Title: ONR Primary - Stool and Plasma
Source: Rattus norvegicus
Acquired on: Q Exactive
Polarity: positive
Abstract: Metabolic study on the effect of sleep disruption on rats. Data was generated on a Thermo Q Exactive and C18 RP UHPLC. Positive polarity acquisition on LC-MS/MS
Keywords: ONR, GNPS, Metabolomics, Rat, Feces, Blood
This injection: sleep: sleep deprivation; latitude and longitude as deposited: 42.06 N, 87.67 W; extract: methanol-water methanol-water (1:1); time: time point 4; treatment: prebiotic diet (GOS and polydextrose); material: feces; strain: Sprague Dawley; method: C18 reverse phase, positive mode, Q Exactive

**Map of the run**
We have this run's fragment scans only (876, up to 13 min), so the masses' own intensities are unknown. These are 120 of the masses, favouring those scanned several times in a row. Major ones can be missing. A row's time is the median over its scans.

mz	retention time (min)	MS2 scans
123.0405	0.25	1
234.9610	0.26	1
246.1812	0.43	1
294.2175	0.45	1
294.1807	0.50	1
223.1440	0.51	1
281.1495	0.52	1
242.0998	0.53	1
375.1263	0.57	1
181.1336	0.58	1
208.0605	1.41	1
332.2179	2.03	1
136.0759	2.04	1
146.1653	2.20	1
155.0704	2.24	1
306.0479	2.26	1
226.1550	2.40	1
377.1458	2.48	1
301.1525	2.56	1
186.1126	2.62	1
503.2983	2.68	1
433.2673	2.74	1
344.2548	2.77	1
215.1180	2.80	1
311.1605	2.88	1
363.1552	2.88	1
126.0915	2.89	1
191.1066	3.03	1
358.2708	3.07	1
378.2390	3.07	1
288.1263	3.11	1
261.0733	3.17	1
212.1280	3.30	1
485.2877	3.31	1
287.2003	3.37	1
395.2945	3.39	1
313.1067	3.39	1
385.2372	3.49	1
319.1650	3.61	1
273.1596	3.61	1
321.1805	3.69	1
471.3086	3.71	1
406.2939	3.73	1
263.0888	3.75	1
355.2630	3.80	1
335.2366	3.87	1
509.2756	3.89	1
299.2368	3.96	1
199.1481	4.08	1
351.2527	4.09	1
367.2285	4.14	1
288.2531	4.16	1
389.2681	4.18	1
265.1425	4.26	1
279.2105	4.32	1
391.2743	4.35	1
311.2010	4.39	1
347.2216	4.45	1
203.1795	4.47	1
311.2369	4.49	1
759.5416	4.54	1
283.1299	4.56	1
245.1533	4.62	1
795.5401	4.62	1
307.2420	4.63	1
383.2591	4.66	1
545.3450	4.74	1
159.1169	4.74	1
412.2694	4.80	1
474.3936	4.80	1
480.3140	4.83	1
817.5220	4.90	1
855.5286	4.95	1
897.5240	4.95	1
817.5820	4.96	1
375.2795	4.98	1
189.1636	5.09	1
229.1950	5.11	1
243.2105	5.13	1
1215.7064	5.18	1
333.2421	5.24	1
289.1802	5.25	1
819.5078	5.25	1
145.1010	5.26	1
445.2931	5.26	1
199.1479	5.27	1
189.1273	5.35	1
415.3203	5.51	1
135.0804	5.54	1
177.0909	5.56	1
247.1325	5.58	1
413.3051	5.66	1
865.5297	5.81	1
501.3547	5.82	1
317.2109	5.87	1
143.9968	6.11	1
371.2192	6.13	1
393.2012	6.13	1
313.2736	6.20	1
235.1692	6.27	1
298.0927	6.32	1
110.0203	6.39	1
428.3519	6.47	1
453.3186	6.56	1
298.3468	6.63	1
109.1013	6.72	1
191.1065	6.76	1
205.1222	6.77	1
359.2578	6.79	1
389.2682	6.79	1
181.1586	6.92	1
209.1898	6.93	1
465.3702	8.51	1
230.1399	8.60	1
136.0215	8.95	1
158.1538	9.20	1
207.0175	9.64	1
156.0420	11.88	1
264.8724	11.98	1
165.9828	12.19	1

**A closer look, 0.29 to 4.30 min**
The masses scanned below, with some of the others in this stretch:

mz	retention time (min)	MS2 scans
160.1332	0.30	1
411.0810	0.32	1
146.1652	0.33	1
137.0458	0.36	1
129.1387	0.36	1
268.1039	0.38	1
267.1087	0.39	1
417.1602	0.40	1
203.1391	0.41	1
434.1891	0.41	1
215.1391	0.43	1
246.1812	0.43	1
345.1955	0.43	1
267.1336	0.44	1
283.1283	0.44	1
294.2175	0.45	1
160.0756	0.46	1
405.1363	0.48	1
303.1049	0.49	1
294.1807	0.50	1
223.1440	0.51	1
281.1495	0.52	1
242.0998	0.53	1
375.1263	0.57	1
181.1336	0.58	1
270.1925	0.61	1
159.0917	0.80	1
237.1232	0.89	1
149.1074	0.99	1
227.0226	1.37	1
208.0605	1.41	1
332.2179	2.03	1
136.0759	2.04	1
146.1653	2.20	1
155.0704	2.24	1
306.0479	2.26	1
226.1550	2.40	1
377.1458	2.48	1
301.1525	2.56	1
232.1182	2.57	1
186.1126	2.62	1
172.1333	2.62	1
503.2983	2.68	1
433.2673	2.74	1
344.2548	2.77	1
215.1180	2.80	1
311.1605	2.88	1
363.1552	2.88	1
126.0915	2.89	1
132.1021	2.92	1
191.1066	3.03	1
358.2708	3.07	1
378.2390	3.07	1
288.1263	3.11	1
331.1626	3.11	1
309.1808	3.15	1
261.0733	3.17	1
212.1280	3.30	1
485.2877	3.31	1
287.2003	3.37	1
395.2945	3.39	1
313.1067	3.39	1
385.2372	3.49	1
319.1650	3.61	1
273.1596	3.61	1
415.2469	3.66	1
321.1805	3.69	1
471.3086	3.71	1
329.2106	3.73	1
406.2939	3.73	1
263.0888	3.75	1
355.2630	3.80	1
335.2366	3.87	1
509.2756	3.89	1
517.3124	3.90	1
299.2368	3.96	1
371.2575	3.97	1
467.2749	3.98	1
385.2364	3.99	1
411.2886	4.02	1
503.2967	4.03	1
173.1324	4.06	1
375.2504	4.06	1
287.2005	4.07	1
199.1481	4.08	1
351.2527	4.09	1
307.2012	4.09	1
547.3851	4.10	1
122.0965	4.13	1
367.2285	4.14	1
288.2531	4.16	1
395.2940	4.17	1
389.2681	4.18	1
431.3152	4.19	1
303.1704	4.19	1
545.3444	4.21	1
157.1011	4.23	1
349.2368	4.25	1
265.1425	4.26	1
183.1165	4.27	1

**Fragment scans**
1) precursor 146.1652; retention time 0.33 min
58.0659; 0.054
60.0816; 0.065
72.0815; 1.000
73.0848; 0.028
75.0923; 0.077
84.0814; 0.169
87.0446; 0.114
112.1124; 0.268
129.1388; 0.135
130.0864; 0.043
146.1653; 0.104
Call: Fragments: 129.1388 C7H17N2+, 72.0815 C4H10N+. [M+H]+ of C7H19N3: spermidine, NCCCCNCCCN. Likely class: Organonitrogen compounds.
Candidates for C7H19N3 [M+H]+, with the chance of each: spermidine, NCCCCNCCCN 91% | other 9%

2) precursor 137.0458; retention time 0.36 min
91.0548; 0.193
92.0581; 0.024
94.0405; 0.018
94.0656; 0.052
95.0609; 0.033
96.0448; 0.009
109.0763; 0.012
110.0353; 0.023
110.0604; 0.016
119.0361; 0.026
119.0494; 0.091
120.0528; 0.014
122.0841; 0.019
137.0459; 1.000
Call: Neutral losses: H2O to 119.0361, HCN to 110.0353. Assigned ions: 119.0361 C5H3N4+, 110.0353 C4H4N3O+, 94.0405 C4H4N3+. Composition C5H5N4O+; not identified further.

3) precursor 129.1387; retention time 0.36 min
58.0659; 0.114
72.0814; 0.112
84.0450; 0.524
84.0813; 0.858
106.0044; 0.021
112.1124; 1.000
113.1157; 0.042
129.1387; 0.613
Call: Appears at about the same time as scan 1, and together they fit one molecule, C7H19N3, as [M+H]+ there and [M+H-NH3]+ here. That would make the ion C7H17N2+.
Candidates for C7H16N2 [M+H]+, with the chance of each: 3-pyrrolidin-1-ylpropan-1-amine, NCCCN1CCCC1 28% | 3-(butylideneamino)propan-1-amine, CCCC=NCCCN 4% | other 68%

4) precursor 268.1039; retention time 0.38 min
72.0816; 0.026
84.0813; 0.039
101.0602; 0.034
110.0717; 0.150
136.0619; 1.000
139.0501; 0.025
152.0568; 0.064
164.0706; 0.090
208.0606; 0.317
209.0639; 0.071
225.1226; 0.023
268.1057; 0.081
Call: Neutral losses: C5H8O4 to 136.0619. Peaks explained: 152.0568 C5H6N5O+, 136.0619 C5H6N5+, 110.0717 C5H8N3+. [M+H]+ of C10H13N5O4, probably Adenosine, Nc1ncnc2c1ncn2C1OC(CO)C(O)C1O. Likely class: Purine nucleosides.
Candidates for C10H13N5O4 [M+H]+, with the chance of each: Adenosine, Nc1ncnc2c1ncn2C1OC(CO)C(O)C1O 72% | other 28%

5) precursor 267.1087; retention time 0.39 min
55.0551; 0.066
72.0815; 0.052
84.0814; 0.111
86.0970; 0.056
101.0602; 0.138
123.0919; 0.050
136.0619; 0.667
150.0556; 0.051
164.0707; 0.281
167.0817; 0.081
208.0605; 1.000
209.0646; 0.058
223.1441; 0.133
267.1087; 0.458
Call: Tentative composition C11H15N4O4+. The call may need more than this one scan.
Candidates, with the chance of each: O=C1CCC(C(=O)NC(Cc2cnc[nH]2)C(=O)O)N1 as [M+H]+ 11% | gamma-Glu-His, NC(CCC(=O)NC(Cc1cnc[nH]1)C(=O)O)C(=O)O as [M+H-H2O]+ 4% | other 85%

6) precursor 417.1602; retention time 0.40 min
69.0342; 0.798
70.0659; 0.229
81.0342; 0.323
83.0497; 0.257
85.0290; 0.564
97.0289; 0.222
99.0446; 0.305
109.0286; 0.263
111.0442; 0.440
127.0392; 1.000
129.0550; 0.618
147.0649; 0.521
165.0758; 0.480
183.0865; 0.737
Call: Small ions: 129.0550 C6H9O3+, 127.0392 C6H7O3+, 111.0442 C6H7O2+, 99.0446 C5H7O2+, 85.0290 C4H5O2+. No formula scored well. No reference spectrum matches.

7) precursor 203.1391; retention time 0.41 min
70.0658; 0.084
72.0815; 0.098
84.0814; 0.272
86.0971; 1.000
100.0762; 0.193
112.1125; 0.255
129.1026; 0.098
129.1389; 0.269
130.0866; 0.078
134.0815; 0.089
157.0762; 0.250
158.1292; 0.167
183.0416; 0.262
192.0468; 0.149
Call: Neutral losses: C2H2O3 to 129.1389. Ion C9H19N2O3+, likely [M+H]+ of C9H18N2O3; structure open. This scan alone may not settle the call.

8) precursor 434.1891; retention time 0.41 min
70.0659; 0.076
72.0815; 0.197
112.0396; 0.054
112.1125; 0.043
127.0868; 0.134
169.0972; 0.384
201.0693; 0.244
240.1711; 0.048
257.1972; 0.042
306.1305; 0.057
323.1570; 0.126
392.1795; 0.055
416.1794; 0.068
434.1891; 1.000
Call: Neutral losses: H2O to 416.1794, C2H2O to 392.1795. Assigned ions: 201.0693 C8H13N2O2S+, 169.0972 C8H13N2O2+, 72.0815 C4H10N+. Ion C17H32N5O4S2+, likely [M+H]+ of C17H31N5O4S2; structure open. Likely class: Carboxylic acids and derivatives.

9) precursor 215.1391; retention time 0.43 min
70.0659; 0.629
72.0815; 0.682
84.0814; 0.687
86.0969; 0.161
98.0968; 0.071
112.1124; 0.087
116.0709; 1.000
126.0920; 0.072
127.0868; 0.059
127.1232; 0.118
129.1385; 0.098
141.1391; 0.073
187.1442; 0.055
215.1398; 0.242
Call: Neutral losses: C5H7NO3 to 86.0969. Ion C10H19N2O3+, likely [M+H]+ of C10H18N2O3; structure open. Likely class: Carboxylic acids and derivatives. This scan alone may not settle the call.
Candidates for C10H18N2O3 [M+H]+, with the chance of each: H-Pro-Val-OH, CC(C)C(NC(=O)C1CCCN1)C(=O)O 15% | other 85%

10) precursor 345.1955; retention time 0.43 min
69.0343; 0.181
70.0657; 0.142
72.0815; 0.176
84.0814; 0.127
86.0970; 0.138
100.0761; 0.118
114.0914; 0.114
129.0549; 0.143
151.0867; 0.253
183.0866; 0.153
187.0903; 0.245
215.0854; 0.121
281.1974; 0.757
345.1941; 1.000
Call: Small ions: 151.0867 C8H11N2O+, 129.0549 C6H9O3+, 86.0970 C5H12N+, 84.0814 C5H10N+, 70.0657 C4H8N+. Commonly read as 86.0970 (leucine or isoleucine immonium), 84.0814 (lysine or pipecolate immonium), 70.0657 (proline immonium), though other structures fit. Ranked ion formulas (unconfirmed): C15H29N4O3S+ 0.67. The first would be C15H28N4O3S as [M+H]+. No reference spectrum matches.

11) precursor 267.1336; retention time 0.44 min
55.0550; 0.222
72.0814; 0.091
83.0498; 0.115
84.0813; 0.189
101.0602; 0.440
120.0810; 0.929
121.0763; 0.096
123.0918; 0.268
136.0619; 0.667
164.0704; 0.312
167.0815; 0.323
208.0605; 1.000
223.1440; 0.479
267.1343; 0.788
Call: Neutral losses: CO2 to 223.1440, C3H9N to 208.0605. Tentative composition C13H19N2O4+. This scan alone may not settle the call.

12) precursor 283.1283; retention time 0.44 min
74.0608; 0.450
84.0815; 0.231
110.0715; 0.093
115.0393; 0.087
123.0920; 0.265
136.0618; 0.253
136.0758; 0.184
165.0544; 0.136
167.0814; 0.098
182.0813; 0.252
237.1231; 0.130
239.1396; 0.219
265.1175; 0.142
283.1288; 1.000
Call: Neutral losses: H2O to 265.1175, CO2 to 239.1396, CH2O2 to 237.1231. Assigned ions: 239.1396 C12H19N2O3+, 182.0813 C9H12NO3+, 136.0758 C8H10NO+, 123.0920 C7H11N2+, 84.0815 C5H10N+, 74.0608 C3H8NO+. Likely Thr-Tyr, CC(O)C(N)C(=O)NC(Cc1ccc(O)cc1)C(=O)O or a close isomer (C13H18N2O5, [M+H]+). Likely class: Carboxylic acids and derivatives.

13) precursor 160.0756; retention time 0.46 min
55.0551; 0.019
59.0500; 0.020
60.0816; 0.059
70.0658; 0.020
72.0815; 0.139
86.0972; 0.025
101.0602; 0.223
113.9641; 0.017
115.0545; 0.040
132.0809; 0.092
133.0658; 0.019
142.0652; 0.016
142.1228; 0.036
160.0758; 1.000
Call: Neutral losses: CO to 132.0809, CH3NO to 115.0545. Assigned product ions: 132.0809 C9H10N+, 115.0545 C9H7+. Ion C10H10NO+, likely [M+H]+ of C10H9NO; structure open.

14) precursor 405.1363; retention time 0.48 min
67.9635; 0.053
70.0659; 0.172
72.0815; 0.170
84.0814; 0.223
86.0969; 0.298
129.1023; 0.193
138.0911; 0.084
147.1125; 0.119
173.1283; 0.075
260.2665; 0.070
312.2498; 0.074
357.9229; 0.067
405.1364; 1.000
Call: Small ions: 138.0911 C8H12NO+, 129.1023 C6H13N2O+, 86.0969 C5H12N+, 84.0814 C5H10N+. Commonly read as 86.0969 (leucine or isoleucine immonium), 84.0814 (lysine or pipecolate immonium), though other structures fit. No formula scored well. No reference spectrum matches.

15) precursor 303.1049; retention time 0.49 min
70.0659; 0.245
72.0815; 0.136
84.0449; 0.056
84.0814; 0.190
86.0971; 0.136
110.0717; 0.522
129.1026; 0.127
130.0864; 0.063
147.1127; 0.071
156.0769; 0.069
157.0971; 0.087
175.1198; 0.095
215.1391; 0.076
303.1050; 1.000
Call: Small ions: 157.0971 C7H13N2O2+, 129.1026 C6H13N2O+, 110.0717 C5H8N3+, 86.0971 C5H12N+, 84.0814 C5H10N+. Commonly read as 110.0717 (histidine immonium), 86.0971 (leucine or isoleucine immonium), 84.0814 (lysine or pipecolate immonium), though other structures fit. No formula scored well. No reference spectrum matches.

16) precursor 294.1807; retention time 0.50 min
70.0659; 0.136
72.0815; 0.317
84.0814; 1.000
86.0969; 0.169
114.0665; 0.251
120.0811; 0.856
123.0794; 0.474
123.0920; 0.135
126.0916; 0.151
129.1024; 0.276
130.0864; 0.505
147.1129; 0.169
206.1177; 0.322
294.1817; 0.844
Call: Peaks explained: 206.1177 C12H16NO2+, 130.0864 C6H12NO2+, 120.0811 C8H10N+, 84.0814 C5H10N+. Ion C15H24N3O3+, likely [M+H]+ of C15H23N3O3; structure open. Likely class: Carboxylic acids and derivatives.
Candidates for C15H23N3O3 [M+H]+, with the chance of each: phenylalanyllysine, NCCCCC(NC(=O)C(N)Cc1ccccc1)C(=O)O 14% | Lysylphenylalanine, NCCCCC(N)C(=O)NC(Cc1ccccc1)C(=O)O 4% | other 82%

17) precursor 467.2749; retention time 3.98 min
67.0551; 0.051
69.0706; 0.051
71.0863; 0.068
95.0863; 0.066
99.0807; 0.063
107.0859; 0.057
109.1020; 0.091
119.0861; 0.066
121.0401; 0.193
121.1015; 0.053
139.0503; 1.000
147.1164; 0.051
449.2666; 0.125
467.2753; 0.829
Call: Neutral losses: H2O to 449.2666. Tentative composition C24H39N2O7+. This scan alone may not settle the call.

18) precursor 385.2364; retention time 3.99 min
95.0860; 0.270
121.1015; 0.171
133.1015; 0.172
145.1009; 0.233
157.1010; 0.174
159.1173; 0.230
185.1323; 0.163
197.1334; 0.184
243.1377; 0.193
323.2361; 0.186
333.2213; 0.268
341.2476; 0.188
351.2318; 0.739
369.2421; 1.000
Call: Neutral losses: CO2 to 341.2476. Assigned ions: 145.1009 C11H13+, 95.0860 C7H11+. Tentative composition C24H33O4+. Likely class: Steroids and steroid derivatives.

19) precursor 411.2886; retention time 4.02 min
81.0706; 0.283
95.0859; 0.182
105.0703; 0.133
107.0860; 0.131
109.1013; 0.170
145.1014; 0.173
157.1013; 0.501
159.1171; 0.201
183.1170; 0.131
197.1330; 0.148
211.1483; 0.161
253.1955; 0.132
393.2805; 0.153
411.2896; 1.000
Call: Fragment formulas: 157.1013 C12H13+, 81.0706 C6H9+. Ion C27H39O3+, likely [M+H-2H2O]+ of C27H42O5; structure open. Likely class: Steroids and steroid derivatives.

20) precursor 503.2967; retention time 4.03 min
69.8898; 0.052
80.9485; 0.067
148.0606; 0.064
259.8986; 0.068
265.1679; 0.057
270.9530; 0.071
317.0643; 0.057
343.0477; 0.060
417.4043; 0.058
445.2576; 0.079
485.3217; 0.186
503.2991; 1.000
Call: Composition C27H44NaO7+; not identified further. This scan alone may not settle the call.

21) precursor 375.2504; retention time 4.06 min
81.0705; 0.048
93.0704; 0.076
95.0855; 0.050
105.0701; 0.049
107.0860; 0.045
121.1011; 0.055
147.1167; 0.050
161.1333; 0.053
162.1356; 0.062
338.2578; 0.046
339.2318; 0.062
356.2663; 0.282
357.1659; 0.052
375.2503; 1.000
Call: Small ions: 161.1333 C12H17+, 147.1167 C11H15+, 121.1011 C9H13+, 95.0855 C7H11+, 93.0704 C7H9+. No formula scored well. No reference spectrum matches.

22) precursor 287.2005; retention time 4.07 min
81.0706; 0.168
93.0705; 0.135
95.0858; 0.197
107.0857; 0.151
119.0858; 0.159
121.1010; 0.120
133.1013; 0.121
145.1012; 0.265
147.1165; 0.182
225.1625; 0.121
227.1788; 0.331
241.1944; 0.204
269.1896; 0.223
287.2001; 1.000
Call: Neutral losses: H2O to 269.1896, C2H4O2 to 227.1788. Fragments: 269.1896 C19H25O+, 147.1165 C11H15+, 145.1012 C11H13+, 119.0858 C9H11+, 95.0858 C7H11+, 81.0706 C6H9+. Composition C19H27O2+; not identified further.

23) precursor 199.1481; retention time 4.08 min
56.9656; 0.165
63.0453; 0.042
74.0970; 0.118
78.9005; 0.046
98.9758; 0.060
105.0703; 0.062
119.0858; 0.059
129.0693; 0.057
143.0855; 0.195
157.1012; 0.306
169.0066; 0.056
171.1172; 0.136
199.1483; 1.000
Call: Neutral losses: C2H4 to 171.1172, C3H6 to 157.1012, C4H8 to 143.0855. Composition C15H19+; not identified further. This scan alone may not settle the call.

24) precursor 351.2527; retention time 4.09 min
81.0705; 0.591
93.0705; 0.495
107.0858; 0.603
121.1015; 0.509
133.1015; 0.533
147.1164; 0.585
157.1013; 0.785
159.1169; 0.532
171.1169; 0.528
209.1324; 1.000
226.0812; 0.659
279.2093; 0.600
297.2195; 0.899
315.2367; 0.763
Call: Assigned product ions: 159.1169 C12H15+, 157.1013 C12H13+, 147.1164 C11H15+, 133.1015 C10H13+, 107.0858 C8H11+, 81.0705 C6H9+. Ion C21H35O4+, likely [M+H]+ of C21H34O4; structure open.
Candidates for C21H34O4 [M+H]+, with the chance of each: Tetrahydrocorticosterone, CC12CC(O)C3C(CCC4CC(O)CCC43C)C1CCC2C(=O)CO 27% | Pregnanetriolone, CC(O)C1(O)CCC2C3CCC4CC(O)CCC4(C)C3C(=O)CC21C 8% | CC(=O)C1CCC2C3CC(O)C4CC(O)CCC4(C)C3C(O)CC12C 3% | other 62%

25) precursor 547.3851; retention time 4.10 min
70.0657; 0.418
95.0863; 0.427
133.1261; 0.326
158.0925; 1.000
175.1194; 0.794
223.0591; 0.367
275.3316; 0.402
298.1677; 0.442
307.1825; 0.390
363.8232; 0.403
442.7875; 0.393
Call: Tentative composition C30H51N4O5+. Another ion of the same compound would help confirm this.

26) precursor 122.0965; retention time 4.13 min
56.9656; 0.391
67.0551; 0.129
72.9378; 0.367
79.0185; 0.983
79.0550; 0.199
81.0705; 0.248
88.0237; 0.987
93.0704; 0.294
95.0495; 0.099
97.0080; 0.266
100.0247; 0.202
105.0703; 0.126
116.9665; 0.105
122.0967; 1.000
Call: Neutral losses: NH3 to 105.0703. Assigned product ions: 93.0704 C7H9+, 81.0705 C6H9+. Composition C8H12N+; not identified further.

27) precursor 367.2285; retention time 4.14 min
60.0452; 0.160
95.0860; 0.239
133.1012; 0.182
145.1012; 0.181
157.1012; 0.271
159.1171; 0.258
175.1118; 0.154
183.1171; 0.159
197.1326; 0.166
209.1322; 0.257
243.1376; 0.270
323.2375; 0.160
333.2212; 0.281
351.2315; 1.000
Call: Assigned product ions: 243.1376 C16H19O2+, 159.1171 C12H15+, 157.1012 C12H13+. Tentative composition C24H31O3+.

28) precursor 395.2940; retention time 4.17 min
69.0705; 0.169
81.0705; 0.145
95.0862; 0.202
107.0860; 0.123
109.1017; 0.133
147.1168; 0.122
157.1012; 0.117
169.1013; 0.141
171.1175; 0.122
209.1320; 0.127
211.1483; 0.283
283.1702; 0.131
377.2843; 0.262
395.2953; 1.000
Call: Neutral losses: H2O to 377.2843. Small ions: 169.1013 C13H13+, 109.1017 C8H13+, 95.0862 C7H11+, 81.0705 C6H9+, 69.0705 C5H9+. No formula scored well. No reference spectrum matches.

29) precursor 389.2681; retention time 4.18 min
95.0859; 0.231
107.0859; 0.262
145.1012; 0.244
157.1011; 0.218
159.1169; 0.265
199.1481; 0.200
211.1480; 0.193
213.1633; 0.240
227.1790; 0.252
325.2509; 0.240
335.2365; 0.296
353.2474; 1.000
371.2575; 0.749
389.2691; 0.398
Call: Neutral losses: H2O to 371.2575, 2 H2O to 353.2474, 3 H2O to 335.2365. Assigned ions: 353.2474 C24H33O2+, 227.1790 C17H23+, 159.1169 C12H15+, 107.0859 C8H11+. Ion C24H37O4+, likely [M+H-2H2O]+ of C24H40O6; structure open. Likely class: Steroids and steroid derivatives.
Candidates, with the chance of each: 3beta,7alpha,12alpha-Trihydroxychol-5-en-24-oic Acid, CC(CCC(=O)O)C1CCC2C3C(O)C=C4CC(O)CCC4(C)C3CC(O)C12C as [M+H-H2O]+ 11% | CC(CCC(=O)O)C1CCC2C3C(O)C(O)C4CC(O)CCC4(C)C3CC(O)C12C as [M+H-2H2O]+ 5% | CC(CCC(=O)O)C1CCC2C3C(=O)C(O)C4CC(O)CCC4(C)C3CCC12C as [M+H-H2O]+ 4% | other 80%

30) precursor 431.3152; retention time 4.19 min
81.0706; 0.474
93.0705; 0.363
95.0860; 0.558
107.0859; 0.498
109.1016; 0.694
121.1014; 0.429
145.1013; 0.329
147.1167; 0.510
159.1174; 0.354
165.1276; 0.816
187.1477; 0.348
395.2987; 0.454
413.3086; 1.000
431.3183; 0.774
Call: Peaks explained: 165.1276 C11H17O+, 109.1016 C8H13+, 95.0860 C7H11+. Composition C27H43O4+; not identified further. Likely class: Steroids and steroid derivatives.

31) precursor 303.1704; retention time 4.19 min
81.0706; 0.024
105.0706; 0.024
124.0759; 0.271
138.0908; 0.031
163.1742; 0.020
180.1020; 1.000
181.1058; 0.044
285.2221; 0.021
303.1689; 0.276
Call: Assigned product ions: 180.1020 C10H14NO2+, 124.0759 C7H10NO+. Tentative composition C17H23N2O3+.

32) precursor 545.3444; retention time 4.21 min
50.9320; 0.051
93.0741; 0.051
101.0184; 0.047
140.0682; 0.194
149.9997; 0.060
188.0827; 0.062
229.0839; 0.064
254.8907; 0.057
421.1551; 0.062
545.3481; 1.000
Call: Composition C30H50NaO7+; not identified further. This scan alone may not settle the call.

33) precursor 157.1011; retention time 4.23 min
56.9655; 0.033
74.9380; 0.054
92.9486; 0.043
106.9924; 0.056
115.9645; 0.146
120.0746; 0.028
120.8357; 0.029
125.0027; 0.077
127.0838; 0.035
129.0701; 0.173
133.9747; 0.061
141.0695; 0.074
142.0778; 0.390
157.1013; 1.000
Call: Neutral losses: C2H4 to 129.0701. Composition C12H13+; not identified further. This scan alone may not settle the call.

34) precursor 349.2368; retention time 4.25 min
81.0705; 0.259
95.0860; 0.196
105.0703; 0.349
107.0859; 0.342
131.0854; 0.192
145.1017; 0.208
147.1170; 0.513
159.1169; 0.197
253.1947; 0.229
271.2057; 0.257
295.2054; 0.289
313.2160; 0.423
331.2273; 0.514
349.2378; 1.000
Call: Neutral losses: H2O to 331.2273, 2 H2O to 313.2160, 3 H2O to 295.2054. Fragments: 331.2273 C21H31O3+, 313.2160 C21H29O2+, 295.2054 C21H27O+, 147.1170 C11H15+, 107.0859 C8H11+, 105.0703 C8H9+. [M+H]+ of C21H32O4; a weak lead is Alfadolone, CC12CC(=O)C3C(CCC4CC(O)CCC43C)C1CCC2C(=O)CO or something close to it.
Candidates for C21H32O4 [M+H]+, with the chance of each: Alfadolone, CC12CC(=O)C3C(CCC4CC(O)CCC43C)C1CCC2C(=O)CO 23% | CC(=O)C1(O)CCC2C3CCC4CC(O)CCC4(C)C3C(=O)CC21C 20% | CC(=O)C1CCC2C3CCC4CC(O)C(O)CC4(C)C3C(=O)CC12C 7% | other 50%

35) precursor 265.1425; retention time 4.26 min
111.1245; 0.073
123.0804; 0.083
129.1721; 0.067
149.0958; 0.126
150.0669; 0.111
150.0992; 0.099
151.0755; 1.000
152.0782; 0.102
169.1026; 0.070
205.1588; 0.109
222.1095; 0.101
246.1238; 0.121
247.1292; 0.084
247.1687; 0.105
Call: [M+H]+ of C15H20O4; a weak lead is Gamma-CEHC, Cc1c(O)cc2c(c1C)OC(C)(CCC(=O)O)CC2 or something close to it. This scan alone may not settle the call.
Candidates for C15H20O4 [M+H]+, with the chance of each: Gamma-CEHC, Cc1c(O)cc2c(c1C)OC(C)(CCC(=O)O)CC2 48% | Cc1cc2c(c(C)c1O)CC(CC(=O)O)C(C)(C)O2 4% | Cc1cc2c(c(C)c1O)CCC(C)(CCC(=O)O)O2 3% | Cc1cc(O)c(C)c2c1OC(C)(CCC(=O)O)CC2 3% | other 42%

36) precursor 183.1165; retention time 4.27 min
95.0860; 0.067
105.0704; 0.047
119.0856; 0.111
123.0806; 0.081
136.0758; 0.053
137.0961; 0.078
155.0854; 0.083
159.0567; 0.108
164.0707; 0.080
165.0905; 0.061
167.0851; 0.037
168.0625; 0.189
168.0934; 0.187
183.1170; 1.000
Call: Neutral losses: C2H4 to 155.0854, C6H6 to 105.0704. Tentative composition C14H15+. May be an in-source fragment.

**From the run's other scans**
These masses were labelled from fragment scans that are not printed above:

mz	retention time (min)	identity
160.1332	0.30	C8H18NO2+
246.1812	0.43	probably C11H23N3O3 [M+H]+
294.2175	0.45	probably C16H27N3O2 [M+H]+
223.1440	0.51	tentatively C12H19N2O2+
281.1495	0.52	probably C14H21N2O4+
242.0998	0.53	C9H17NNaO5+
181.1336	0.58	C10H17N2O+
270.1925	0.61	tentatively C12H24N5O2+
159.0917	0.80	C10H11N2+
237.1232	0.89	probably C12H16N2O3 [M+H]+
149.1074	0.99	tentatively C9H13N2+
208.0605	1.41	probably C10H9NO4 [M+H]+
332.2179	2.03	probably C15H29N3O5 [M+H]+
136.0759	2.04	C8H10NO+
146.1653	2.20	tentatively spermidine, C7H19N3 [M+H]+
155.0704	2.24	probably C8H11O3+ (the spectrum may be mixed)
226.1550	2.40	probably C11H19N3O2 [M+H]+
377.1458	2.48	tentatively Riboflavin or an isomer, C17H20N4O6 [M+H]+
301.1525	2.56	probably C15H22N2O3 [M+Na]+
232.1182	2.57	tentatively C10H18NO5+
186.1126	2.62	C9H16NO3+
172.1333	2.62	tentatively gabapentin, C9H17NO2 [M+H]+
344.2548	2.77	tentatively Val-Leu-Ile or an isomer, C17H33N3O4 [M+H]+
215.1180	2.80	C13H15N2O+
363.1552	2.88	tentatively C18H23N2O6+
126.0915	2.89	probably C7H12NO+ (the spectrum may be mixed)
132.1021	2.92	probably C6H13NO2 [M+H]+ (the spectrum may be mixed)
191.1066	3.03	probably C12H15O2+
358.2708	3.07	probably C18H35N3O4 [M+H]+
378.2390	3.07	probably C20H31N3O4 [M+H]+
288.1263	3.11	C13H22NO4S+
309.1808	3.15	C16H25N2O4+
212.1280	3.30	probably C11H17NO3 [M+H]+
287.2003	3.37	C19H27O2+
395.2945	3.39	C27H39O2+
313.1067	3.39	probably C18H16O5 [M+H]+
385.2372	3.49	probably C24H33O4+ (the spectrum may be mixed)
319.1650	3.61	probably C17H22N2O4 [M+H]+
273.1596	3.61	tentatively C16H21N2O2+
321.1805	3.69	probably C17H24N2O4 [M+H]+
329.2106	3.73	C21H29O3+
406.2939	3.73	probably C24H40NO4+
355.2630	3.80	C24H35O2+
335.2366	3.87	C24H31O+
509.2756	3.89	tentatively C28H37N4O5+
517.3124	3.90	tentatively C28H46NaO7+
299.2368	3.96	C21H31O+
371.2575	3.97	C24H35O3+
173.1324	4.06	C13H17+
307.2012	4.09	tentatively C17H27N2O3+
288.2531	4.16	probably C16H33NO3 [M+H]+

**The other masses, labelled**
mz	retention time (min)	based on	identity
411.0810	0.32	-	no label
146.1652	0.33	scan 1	spermidine, C7H19N3 [M+H]+
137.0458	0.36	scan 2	probably C5H5N4O+
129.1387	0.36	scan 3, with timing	probably [M+H-NH3]+ of the molecule that gives 146.1652 (spermidine)
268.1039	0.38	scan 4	likely Adenosine, C10H13N5O4 [M+H]+
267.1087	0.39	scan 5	tentatively C11H15N4O4+
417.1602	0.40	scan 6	no label
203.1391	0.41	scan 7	probably C9H18N2O3 [M+H]+
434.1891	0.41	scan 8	probably C17H31N5O4S2 [M+H]+
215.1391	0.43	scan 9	probably C10H18N2O3 [M+H]+
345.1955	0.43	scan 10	no label
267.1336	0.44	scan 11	tentatively C13H19N2O4+
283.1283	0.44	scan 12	likely Thr-Tyr or an isomer, C13H18N2O5 [M+H]+
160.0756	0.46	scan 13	probably C10H9NO [M+H]+
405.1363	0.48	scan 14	no label
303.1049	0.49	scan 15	no label
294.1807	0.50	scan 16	probably C15H23N3O3 [M+H]+
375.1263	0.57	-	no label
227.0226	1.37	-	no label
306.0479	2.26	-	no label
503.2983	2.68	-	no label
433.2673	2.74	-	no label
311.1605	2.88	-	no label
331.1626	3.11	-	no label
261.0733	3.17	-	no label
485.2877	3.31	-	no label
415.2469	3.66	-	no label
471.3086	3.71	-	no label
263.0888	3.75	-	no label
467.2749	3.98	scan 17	tentatively C24H39N2O7+
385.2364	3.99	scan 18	tentatively C24H33O4+
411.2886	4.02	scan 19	probably C27H42O5 [M+H-2H2O]+
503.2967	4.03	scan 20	probably C27H44NaO7+
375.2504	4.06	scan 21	no label
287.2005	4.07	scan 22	C19H27O2+
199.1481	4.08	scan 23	probably C15H19+
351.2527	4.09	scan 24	probably C21H34O4 [M+H]+
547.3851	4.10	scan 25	tentatively C30H51N4O5+
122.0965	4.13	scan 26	probably C8H12N+
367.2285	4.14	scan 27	tentatively C24H31O3+
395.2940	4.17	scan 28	no label
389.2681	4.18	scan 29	probably C24H40O6 [M+H-2H2O]+
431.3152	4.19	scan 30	C27H43O4+
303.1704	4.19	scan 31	tentatively C17H23N2O3+
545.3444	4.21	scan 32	probably C30H50NaO7+
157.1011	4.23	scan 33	probably C12H13+
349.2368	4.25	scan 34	tentatively Alfadolone or an isomer, C21H32O4 [M+H]+
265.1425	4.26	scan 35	tentatively Gamma-CEHC or an isomer, C15H20O4 [M+H]+
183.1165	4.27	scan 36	tentatively C14H15+

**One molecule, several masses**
- At 0.33 min, 2 masses probably come from one molecule, spermidine (C7H19N3): 146.1652 [M+H]+ and 129.1387 [M+H-NH3]+.